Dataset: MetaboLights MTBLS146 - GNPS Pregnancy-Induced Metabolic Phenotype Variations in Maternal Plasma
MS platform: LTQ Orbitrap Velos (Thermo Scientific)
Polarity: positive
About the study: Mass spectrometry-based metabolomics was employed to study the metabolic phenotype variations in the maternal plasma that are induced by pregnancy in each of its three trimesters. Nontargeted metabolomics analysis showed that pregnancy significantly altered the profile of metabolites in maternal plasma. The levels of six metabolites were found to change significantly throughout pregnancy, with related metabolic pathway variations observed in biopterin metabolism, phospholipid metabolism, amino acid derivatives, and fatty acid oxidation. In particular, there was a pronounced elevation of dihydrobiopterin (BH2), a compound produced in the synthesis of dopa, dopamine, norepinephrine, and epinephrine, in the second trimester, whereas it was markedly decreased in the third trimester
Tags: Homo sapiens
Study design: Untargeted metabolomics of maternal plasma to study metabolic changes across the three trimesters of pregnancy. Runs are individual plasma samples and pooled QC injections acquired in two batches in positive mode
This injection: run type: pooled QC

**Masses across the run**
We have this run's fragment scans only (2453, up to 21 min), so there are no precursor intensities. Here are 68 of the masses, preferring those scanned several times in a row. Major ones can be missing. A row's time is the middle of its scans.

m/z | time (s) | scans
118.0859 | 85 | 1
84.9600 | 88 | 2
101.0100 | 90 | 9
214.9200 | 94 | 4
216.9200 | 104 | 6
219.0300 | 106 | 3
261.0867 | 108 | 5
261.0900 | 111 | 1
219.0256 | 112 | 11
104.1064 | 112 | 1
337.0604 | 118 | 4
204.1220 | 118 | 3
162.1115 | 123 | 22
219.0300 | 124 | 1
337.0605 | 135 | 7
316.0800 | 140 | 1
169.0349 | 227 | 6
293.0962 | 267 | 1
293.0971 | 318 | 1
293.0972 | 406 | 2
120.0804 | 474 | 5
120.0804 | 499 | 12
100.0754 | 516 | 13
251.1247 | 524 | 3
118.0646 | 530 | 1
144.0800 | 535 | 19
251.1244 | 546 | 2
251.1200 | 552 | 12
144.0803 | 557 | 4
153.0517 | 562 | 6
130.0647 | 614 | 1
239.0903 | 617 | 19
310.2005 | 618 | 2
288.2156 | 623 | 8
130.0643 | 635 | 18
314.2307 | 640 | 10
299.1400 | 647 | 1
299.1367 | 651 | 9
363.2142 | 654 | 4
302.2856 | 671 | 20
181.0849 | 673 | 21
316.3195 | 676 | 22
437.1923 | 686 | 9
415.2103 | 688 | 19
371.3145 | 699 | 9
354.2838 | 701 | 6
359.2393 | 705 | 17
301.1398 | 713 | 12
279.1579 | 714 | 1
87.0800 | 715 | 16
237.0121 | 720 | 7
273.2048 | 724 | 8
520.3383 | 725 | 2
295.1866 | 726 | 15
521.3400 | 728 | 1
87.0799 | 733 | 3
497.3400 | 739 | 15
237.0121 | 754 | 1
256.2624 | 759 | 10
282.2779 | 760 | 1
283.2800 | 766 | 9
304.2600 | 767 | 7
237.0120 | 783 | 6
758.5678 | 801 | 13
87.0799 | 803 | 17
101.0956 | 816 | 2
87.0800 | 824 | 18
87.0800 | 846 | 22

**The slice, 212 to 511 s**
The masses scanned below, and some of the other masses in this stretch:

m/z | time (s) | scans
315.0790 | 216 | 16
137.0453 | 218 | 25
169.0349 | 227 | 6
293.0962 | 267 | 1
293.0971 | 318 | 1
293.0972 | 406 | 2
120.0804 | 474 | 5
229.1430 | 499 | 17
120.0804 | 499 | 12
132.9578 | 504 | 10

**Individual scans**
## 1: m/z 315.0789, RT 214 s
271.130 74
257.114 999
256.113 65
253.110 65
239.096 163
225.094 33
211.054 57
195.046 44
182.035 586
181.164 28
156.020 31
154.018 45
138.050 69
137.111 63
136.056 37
Ion formula probably C10H16N2NaO8+. A better scan would help confirm this. Some main peaks are unassigned, so the spectrum may be mixed.

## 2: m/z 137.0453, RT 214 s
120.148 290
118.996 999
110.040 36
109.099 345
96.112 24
Ion formula probably C5H5N4O+. A better scan would help confirm this. Some main peaks are unassigned, so the spectrum may be mixed.

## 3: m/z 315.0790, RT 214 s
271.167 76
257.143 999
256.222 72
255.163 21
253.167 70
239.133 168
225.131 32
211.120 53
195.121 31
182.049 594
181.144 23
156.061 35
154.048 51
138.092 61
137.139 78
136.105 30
Ion formula C10H16N2NaO8+; adduct and structure open. A better scan would help confirm this. Some main peaks are unassigned, so the spectrum may be mixed.

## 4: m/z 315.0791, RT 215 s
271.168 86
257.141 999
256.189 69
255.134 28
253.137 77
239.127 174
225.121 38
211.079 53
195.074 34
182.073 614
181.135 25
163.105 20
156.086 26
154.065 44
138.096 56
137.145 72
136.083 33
Ion formula probably C10H16N2NaO8+. A better scan would help confirm this. Some main peaks are unassigned, so the spectrum may be mixed.

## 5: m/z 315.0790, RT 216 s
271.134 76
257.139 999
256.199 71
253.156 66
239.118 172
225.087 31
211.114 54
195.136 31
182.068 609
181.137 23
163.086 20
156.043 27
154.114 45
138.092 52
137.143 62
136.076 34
Ion formula probably C10H16N2NaO8+. A better scan would help confirm this. Some main peaks are unassigned, so the spectrum may be mixed.

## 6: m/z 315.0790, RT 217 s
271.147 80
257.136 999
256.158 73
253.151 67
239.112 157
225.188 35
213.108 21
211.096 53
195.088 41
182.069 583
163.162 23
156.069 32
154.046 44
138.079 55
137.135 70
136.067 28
Ion formula probably C10H16N2NaO8+. A better scan would help confirm this. Some main peaks are unassigned, so the spectrum may be mixed.

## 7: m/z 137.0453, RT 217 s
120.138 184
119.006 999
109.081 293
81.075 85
Ion formula probably C5H5N4O+. A better scan would help confirm this. Some main peaks are unassigned, so the spectrum may be mixed.

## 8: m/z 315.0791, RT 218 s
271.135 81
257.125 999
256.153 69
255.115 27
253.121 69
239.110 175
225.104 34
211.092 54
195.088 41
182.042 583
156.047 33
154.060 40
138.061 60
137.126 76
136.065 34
Ion formula probably C10H16N2NaO8+. Some main peaks are unassigned, so the spectrum may be mixed.

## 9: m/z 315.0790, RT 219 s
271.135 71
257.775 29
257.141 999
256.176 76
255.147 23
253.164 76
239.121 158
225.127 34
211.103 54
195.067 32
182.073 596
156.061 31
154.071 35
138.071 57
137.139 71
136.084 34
Ion formula probably C10H16N2NaO8+. A better scan would help confirm this. Some main peaks are unassigned, so the spectrum may be mixed.

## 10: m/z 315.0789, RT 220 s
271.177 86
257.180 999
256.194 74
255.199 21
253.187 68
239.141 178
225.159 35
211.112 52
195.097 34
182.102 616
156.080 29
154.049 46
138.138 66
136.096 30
Ion formula probably C10H16N2NaO8+. A better scan would help confirm this. Some main peaks are unassigned, so the spectrum may be mixed.

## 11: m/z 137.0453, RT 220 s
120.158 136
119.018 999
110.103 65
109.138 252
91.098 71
Ion formula probably C4H9O5+. A better scan would help confirm this. Some main peaks are unassigned, so the spectrum may be mixed.

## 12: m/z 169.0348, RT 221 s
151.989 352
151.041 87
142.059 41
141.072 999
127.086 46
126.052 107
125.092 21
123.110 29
Ion formula probably C5H5N4O3+. A better scan would help confirm this. Some main peaks are unassigned, so the spectrum may be mixed.

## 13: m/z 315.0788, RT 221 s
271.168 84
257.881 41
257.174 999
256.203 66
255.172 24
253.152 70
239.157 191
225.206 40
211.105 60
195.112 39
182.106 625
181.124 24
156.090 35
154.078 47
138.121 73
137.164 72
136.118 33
Ion formula probably C10H16N2NaO8+. A better scan would help confirm this. Some main peaks are unassigned, so the spectrum may be mixed.

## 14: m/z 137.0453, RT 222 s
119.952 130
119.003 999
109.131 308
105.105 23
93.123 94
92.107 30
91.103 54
Ion formula probably C4H9O5+. A better scan would help confirm this. Some main peaks are unassigned, so the spectrum may be mixed.

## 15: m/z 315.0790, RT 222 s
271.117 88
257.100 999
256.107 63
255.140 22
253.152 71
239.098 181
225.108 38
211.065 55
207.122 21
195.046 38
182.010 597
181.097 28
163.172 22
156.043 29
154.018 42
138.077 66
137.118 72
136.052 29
Ion formula probably C10H16N2NaO8+. A better scan would help confirm this. Some main peaks are unassigned, so the spectrum may be mixed.

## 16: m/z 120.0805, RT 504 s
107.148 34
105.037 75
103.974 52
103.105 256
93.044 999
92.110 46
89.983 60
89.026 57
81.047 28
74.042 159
Ion formula probably C8H10N+. A better scan would help confirm this. Some main peaks are unassigned, so the spectrum may be mixed.

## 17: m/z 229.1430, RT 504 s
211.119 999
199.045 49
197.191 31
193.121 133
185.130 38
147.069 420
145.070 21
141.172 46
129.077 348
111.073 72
Ion formula C12H21O4+; adduct and structure open. A better scan would help confirm this. Some main peaks are unassigned, so the spectrum may be mixed.

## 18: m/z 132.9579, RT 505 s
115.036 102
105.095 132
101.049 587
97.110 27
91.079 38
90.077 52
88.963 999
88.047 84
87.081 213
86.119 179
Reads as inorganic or metal-containing ion. A better scan would help confirm this.

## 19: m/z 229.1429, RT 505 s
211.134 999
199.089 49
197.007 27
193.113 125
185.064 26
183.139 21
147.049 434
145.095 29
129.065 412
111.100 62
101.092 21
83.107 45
Ion formula probably C12H21O4+. A better scan would help confirm this.
Fragment ions: 211.134: C12H19O3+ (loss of H2O)

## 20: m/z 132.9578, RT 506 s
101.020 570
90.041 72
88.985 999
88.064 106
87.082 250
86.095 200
Reads as inorganic or metal-containing ion. A better scan would help confirm this.

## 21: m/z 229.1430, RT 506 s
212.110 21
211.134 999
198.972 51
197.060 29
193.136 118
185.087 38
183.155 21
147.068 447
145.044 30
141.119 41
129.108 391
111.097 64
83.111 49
Ion formula probably C12H21O4+. A better scan would help confirm this.
Fragment ions: 211.134: C12H19O3+ (loss of H2O)

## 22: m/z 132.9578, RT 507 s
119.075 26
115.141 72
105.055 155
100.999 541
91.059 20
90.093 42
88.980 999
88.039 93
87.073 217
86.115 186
Reads as inorganic or metal-containing ion. A better scan would help confirm this.

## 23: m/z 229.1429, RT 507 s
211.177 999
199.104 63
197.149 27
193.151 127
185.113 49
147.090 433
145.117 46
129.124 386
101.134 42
Ion formula C12H21O4+; adduct and structure open. A better scan would help confirm this. Some main peaks are unassigned, so the spectrum may be mixed.

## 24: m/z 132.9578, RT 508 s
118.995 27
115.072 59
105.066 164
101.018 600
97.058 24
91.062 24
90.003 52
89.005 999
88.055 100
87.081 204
Reads as inorganic or metal-containing ion. A better scan would help confirm this.

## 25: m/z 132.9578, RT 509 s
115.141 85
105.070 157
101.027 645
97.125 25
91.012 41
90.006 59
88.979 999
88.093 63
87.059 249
Reads as inorganic or metal-containing ion. A better scan would help confirm this.

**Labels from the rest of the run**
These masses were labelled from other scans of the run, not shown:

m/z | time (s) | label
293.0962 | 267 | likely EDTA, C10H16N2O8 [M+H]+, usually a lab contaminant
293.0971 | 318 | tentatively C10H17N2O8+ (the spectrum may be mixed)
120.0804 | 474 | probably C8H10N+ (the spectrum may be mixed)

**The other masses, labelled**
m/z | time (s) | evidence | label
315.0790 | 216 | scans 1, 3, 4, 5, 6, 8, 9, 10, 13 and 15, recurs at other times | tentatively C10H16N2NaO8+ (the spectrum may be mixed) (perhaps background, or a peak's tail)
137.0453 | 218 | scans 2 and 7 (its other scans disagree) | tentatively C5H5N4O+ (the spectrum may be mixed)
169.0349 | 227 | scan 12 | tentatively C5H5N4O3+ (the spectrum may be mixed)
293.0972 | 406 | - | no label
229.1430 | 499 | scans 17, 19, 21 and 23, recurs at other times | probably C12H21O4+ (the spectrum may be mixed) (perhaps background, or a peak's tail)
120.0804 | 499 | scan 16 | tentatively C8H10N+ (the spectrum may be mixed)
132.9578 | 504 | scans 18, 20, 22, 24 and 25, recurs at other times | probably an inorganic or metal-containing ion (perhaps background, or a peak's tail)